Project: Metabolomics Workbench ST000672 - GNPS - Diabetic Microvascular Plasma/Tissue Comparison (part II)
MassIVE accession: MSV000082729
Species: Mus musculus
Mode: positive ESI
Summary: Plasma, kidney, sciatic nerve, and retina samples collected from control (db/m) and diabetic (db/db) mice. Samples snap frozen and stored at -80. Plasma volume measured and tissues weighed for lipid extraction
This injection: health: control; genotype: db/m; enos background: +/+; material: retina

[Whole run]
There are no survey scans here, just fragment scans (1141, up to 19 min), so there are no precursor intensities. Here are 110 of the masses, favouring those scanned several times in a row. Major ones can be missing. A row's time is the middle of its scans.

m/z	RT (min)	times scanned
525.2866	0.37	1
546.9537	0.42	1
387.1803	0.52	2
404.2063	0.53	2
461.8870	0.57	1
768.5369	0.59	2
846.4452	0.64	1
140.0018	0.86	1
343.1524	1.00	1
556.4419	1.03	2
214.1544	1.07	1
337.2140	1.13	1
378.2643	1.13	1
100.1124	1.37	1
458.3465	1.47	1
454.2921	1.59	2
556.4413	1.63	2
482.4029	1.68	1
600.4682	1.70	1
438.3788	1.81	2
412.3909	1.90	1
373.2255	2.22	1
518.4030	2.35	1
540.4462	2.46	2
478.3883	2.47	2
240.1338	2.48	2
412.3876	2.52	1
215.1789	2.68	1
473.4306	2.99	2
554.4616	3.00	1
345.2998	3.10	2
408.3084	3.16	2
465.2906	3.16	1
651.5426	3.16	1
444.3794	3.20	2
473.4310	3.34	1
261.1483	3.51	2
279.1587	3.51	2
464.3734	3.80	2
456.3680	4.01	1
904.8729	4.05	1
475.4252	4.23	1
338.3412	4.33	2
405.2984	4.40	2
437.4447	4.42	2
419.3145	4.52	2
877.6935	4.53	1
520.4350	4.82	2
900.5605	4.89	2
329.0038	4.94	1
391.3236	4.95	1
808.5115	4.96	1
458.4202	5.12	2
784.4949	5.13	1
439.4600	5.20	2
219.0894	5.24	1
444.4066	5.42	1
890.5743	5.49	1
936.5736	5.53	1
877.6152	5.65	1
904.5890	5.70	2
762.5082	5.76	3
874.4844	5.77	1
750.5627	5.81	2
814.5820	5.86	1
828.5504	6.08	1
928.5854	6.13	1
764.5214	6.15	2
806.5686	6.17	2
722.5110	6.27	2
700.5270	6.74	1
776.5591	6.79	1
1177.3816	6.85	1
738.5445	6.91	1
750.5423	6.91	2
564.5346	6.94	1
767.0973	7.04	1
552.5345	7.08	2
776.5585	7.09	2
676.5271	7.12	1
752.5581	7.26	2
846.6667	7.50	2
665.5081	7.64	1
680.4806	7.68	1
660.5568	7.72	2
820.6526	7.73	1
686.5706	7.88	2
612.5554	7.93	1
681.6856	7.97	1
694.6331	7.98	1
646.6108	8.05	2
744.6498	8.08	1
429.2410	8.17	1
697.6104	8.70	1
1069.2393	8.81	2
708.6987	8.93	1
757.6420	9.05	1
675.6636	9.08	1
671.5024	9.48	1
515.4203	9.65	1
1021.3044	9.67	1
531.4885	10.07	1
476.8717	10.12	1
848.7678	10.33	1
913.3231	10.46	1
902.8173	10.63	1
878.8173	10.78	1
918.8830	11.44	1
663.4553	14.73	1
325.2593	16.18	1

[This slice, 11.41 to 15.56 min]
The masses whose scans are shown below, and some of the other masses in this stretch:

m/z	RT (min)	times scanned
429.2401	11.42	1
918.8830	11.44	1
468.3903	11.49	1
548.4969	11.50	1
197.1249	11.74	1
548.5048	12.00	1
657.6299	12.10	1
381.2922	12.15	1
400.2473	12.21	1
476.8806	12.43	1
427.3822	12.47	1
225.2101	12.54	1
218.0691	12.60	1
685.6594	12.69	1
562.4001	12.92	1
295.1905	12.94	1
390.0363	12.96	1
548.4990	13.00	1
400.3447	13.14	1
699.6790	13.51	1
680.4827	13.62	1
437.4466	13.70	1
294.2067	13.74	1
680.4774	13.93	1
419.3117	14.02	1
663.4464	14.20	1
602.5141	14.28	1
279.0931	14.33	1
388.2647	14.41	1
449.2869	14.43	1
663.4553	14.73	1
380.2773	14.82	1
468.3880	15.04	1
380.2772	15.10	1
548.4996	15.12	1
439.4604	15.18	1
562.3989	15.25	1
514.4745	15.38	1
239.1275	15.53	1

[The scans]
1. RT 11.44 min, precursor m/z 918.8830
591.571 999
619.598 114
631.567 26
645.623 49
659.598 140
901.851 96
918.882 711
Likely formula C59H112O5 ([M+NH4]+, ion C59H116NO5+). Class: Glycerolipids.
Assigned peaks:
  591.571: C39H75O3+
  645.623: C43H81O3+
  918.882: C59H116NO5+ precursor

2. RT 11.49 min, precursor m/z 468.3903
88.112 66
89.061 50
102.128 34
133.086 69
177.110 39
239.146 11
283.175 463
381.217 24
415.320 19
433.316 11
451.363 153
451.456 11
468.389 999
[M+NH4]+ of C24H50O7; a weak lead is Hexaethylene glycol monododecyl ether, CCCCCCCCCCCCOCCOCCOCCOCCOCCOCCO or something close to it.
Assigned peaks:
  283.175: C12H27O7+ (loss of C12H27N)
  451.363: C24H51O7+ (loss of NH3)
  468.389: C24H54NO7+ precursor
Structure candidates for C24H50O7 [M+NH4]+, most likely first:
  Hexaethylene glycol monododecyl ether, CCCCCCCCCCCCOCCOCCOCCOCCOCCOCCO: 0.27
  CCCCCCCCCCC(C)OCCOCCOCCOCCOCCOCCO (in silico): 0.04
  CCCCCCCC(CCCC)OCCOCCOCCOCCOCCOCCO: 0.03
  not listed: 0.66

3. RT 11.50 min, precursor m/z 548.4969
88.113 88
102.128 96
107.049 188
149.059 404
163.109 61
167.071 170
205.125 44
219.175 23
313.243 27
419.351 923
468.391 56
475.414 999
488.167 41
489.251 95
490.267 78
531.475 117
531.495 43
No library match. No confident formula. Low-mass fragments fit 102.128 C6H16N+, 88.113 C5H14N+.

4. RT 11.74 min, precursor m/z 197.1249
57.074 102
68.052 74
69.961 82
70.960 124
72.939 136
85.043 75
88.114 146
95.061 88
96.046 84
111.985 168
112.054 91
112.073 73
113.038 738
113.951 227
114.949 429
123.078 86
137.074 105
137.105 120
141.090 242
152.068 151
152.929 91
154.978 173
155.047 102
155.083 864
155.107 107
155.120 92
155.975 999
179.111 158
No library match. No confident formula. Precursor loses C2H7N to 152.068, C2H4O2 to 137.105.

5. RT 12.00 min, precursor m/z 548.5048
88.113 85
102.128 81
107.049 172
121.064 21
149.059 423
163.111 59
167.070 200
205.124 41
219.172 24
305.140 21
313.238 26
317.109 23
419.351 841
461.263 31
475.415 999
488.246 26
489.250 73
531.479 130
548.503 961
[M+NH4]+ of C35H62O3; probably Irganox 1076, CCCCCCCCCCCCCCCCCCOC(=O)CCc1cc(C(C)(C)C)c(O)c(C(C)(C)C)c1 or a near isomer.
Assigned peaks:
  107.049: C7H7O+
  149.059: C9H9O2+
  167.070: C9H11O3+
  205.124: C13H17O2+
  419.351: C27H47O3+ (loss of C8H19N)
  475.415: C31H55O3+ (loss of C4H11N)
  531.479: C35H63O3+ (loss of NH3)
  548.503: C35H66NO3+ precursor
Structure candidates for C35H62O3 [M+NH4]+, most likely first:
  Irganox 1076, CCCCCCCCCCCCCCCCCCOC(=O)CCc1cc(C(C)(C)C)c(O)c(C(C)(C)C)c1: 0.38
  octadecyl 3-(2,3-ditert-butyl-4-hydroxyphenyl)propanoate, CCCCCCCCCCCCCCCCCCOC(=O)CCc1ccc(O)c(C(C)(C)C)c1C(C)(C)C: 0.03
  not listed: 0.59

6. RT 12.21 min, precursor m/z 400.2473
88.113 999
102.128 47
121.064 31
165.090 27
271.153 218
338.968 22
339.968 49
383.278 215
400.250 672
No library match. Ranked ion formulas (unconfirmed): C17H39NO7P+, score 0.11. Low-mass fragments fit 88.113 C5H14N+.

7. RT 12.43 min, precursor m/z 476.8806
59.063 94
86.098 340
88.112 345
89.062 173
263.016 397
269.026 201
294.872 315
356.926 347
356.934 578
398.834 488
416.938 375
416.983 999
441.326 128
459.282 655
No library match. No confident formula. Precursor loses C6H6 to 398.834. Low-mass fragments fit 88.112 C5H14N+.

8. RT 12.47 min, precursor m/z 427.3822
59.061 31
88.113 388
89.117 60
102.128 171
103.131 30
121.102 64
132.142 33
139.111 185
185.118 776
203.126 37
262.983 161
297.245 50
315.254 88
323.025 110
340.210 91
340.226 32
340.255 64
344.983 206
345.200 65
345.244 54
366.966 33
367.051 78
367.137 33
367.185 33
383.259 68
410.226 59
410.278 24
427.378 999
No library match. No confident formula. Low-mass fragments fit 121.102 C9H13+, 102.128 C6H16N+, 88.113 C5H14N+.

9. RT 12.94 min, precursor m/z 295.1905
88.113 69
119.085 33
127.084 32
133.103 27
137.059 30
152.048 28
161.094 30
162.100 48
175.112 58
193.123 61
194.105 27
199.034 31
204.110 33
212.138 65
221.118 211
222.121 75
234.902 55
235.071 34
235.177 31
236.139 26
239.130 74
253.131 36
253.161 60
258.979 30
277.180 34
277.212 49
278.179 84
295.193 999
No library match. No confident formula. Precursor loses H2O to 277.180. Low-mass fragments fit 119.085 C9H11+, 88.113 C5H14N+.

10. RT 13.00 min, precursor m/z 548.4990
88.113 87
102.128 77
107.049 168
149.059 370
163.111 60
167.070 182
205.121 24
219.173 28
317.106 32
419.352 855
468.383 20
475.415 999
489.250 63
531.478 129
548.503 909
[M+NH4]+ of C35H62O3; probably Irganox 1076, CCCCCCCCCCCCCCCCCCOC(=O)CCc1cc(C(C)(C)C)c(O)c(C(C)(C)C)c1 or a near isomer.
Assigned peaks:
  107.049: C7H7O+
  149.059: C9H9O2+
  163.111: C11H15O+
  167.070: C9H11O3+
  419.352: C27H47O3+ (loss of C8H19N)
  475.415: C31H55O3+ (loss of C4H11N)
  531.478: C35H63O3+ (loss of NH3)
  548.503: C35H66NO3+ precursor
Structure candidates for C35H62O3 [M+NH4]+, most likely first:
  Irganox 1076, CCCCCCCCCCCCCCCCCCOC(=O)CCc1cc(C(C)(C)C)c(O)c(C(C)(C)C)c1: 0.38
  octadecyl 3-(2,3-ditert-butyl-4-hydroxyphenyl)propanoate, CCCCCCCCCCCCCCCCCCOC(=O)CCc1ccc(O)c(C(C)(C)C)c1C(C)(C)C: 0.03
  not listed: 0.59

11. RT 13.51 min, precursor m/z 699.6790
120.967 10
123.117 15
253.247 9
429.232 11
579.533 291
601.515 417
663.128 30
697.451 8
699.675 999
Likely inorganic or metal-containing ion.

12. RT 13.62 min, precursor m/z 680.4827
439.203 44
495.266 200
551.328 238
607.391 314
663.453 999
[M+NH4]+ of C42H63O4P; probably Tris(2,4-di-tert-butylphenyl)phosphate, CC(C)(C)c1ccc(OP(=O)(Oc2ccc(C(C)(C)C)cc2C(C)(C)C)Oc2ccc(C(C)(C)C)cc2C(C)(C)C)c(C(C)(C)C)c1 or a near isomer.
Assigned peaks:
  439.203: C26H32O4P+
  495.266: C30H40O4P+ (loss of C12H27N)
  551.328: C34H48O4P+ (loss of C8H19N)
  607.391: C38H56O4P+ (loss of C4H11N)
  663.453: C42H64O4P+ (loss of NH3)
Structure candidates for C42H63O4P [M+NH4]+, most likely first:
  Tris(2,4-di-tert-butylphenyl)phosphate, CC(C)(C)c1ccc(OP(=O)(Oc2ccc(C(C)(C)C)cc2C(C)(C)C)Oc2ccc(C(C)(C)C)cc2C(C)(C)C)c(C(C)(C)C)c1: 0.36
  tris(3,5-ditert-butylphenyl) phosphate, CC(C)(C)c1cc(OP(=O)(Oc2cc(C(C)(C)C)cc(C(C)(C)C)c2)Oc2cc(C(C)(C)C)cc(C(C)(C)C)c2)cc(C(C)(C)C)c1: 0.04
  not listed: 0.60

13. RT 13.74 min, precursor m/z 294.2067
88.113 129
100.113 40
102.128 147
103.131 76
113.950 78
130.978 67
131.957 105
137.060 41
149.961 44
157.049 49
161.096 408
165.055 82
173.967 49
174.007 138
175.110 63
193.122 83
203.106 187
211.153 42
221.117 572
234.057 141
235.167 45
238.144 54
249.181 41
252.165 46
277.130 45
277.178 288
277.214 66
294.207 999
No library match. No confident formula. Low-mass fragments fit 102.128 C6H16N+, 100.113 C6H14N+, 88.113 C5H14N+.

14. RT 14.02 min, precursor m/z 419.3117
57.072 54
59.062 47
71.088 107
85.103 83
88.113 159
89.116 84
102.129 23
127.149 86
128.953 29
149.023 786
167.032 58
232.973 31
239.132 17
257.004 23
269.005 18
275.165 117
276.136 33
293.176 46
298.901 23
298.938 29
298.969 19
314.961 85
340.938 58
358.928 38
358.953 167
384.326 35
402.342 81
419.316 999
[M+H]+ of C26H42O4; a weak lead is Diisononyl phthalate, CC(C)CCCCCCOC(=O)c1ccccc1C(=O)OCCCCCCC(C)C or something close to it. Class: Benzene and substituted derivatives.
Assigned peaks:
  127.149: C9H19+
  149.023: C8H5O3+
  275.165: C17H23O3+ (loss of C9H20O)
  293.176: C17H25O4+ (loss of C9H18)
  419.316: C26H43O4+ precursor

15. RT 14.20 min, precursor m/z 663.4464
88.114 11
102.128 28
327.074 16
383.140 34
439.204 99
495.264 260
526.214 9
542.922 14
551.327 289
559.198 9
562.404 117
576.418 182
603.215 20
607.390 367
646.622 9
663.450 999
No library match. Ranked ion formulas (unconfirmed): C35H69O7P2+, score 0.10. Low-mass fragments fit 102.128 C6H16N+.

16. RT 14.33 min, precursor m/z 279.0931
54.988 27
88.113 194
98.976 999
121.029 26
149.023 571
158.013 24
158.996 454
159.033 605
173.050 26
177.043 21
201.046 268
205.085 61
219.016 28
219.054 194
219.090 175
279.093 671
Composition C18H16OP+; not identified further. Much of the strong signal is not assigned to this ion.

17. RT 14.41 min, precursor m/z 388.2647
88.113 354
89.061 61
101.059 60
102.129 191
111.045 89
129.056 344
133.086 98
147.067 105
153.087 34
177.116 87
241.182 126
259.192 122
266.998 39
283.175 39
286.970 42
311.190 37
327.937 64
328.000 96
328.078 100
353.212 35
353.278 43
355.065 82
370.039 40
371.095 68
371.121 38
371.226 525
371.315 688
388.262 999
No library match. No confident formula. Low-mass fragments fit 129.056 C6H9O3+, 111.045 C6H7O2+, 102.129 C6H16N+.

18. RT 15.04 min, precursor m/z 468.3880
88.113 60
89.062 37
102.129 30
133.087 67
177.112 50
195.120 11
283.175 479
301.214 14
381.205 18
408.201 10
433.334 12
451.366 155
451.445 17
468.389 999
Tentative composition C24H54NO7+. This spectrum alone may not be enough to confirm it.
Assigned peaks:
  283.175: C12H27O7+ (loss of C12H27N)
  451.366: C24H51O7+ (loss of NH3)
  468.389: C24H54NO7+ precursor

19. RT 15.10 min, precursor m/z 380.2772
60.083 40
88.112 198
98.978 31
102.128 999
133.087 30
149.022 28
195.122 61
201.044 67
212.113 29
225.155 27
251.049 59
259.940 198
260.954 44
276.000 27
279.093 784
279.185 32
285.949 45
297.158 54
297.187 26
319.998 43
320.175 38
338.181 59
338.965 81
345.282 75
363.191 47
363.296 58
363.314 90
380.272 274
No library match. No confident formula. Low-mass fragments fit 102.128 C6H16N+, 88.112 C5H14N+.

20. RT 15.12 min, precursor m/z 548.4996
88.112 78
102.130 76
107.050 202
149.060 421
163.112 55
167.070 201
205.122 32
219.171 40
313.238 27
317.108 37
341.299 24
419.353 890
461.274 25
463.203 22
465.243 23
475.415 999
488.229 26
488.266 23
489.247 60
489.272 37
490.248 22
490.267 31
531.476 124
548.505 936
[M+NH4]+ of C35H62O3; probably Irganox 1076, CCCCCCCCCCCCCCCCCCOC(=O)CCc1cc(C(C)(C)C)c(O)c(C(C)(C)C)c1 or a near isomer.
Assigned peaks:
  107.050: C7H7O+
  149.060: C9H9O2+
  163.112: C11H15O+
  167.070: C9H11O3+
  419.353: C27H47O3+ (loss of C8H19N)
  475.415: C31H55O3+ (loss of C4H11N)
  531.476: C35H63O3+ (loss of NH3)
  548.505: C35H66NO3+ precursor
Structure candidates for C35H62O3 [M+NH4]+, most likely first:
  Irganox 1076, CCCCCCCCCCCCCCCCCCOC(=O)CCc1cc(C(C)(C)C)c(O)c(C(C)(C)C)c1: 0.38
  octadecyl 3-(2,3-ditert-butyl-4-hydroxyphenyl)propanoate, CCCCCCCCCCCCCCCCCCOC(=O)CCc1ccc(O)c(C(C)(C)C)c1C(C)(C)C: 0.03
  not listed: 0.59

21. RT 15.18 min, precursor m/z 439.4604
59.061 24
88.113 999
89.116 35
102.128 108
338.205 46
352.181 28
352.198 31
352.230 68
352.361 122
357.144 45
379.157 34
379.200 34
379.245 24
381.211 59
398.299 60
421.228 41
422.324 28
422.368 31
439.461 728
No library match. Ranked ion formulas (unconfirmed): C28H59N2O+, score 0.08. Low-mass fragments fit 102.128 C6H16N+, 88.113 C5H14N+.

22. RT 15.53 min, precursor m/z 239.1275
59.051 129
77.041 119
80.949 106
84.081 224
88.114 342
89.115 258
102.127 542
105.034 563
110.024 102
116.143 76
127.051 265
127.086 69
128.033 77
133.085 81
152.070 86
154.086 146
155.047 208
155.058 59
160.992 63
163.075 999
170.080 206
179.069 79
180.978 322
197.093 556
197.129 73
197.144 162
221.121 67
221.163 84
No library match. No confident formula. Low-mass fragments fit 102.127 C6H16N+, 84.081 C5H10N+. Often a marker: 84.081 (lysine or pipecolate immonium); isomers are possible.

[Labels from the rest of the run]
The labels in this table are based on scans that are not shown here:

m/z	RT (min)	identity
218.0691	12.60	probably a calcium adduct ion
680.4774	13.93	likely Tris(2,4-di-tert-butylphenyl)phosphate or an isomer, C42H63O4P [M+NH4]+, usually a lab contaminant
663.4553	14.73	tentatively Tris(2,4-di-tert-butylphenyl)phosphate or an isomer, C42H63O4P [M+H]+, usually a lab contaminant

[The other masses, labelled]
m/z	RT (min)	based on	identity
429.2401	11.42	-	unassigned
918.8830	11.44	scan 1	probably C59H112O5 [M+NH4]+
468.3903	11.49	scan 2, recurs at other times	tentatively Hexaethylene glycol monododecyl ether or an isomer, C24H50O7 [M+NH4]+, usually a lab contaminant (perhaps background, or a peak's tail)
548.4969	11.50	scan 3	unassigned
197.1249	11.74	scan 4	unassigned
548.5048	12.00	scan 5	likely Irganox 1076 or an isomer, C35H62O3 [M+NH4]+, usually a lab contaminant
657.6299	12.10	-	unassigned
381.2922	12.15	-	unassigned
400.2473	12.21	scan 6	unassigned
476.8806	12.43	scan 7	unassigned
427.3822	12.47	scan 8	unassigned
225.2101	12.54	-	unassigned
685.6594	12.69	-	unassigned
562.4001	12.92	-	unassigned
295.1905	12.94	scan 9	unassigned
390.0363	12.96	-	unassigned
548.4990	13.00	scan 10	likely Irganox 1076 or an isomer, C35H62O3 [M+NH4]+, usually a lab contaminant
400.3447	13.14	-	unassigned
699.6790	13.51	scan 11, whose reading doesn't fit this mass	unassigned
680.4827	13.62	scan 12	likely Tris(2,4-di-tert-butylphenyl)phosphate or an isomer, C42H63O4P [M+NH4]+, usually a lab contaminant
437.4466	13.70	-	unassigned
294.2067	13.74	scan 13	unassigned
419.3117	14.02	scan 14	tentatively Diisononyl phthalate or an isomer, C26H42O4 [M+H]+, usually a lab contaminant
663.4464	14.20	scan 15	unassigned
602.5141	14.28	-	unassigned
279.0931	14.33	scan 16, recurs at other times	probably C18H16OP+ (the spectrum may be mixed) (perhaps background, or a peak's tail)
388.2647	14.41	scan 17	unassigned
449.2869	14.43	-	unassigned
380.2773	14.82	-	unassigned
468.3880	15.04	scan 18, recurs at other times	tentatively C24H54NO7+ (perhaps background, or a peak's tail)
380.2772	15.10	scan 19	unassigned
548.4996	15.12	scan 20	likely Irganox 1076 or an isomer, C35H62O3 [M+NH4]+, usually a lab contaminant
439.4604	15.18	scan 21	unassigned
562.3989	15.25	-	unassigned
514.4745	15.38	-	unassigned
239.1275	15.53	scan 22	unassigned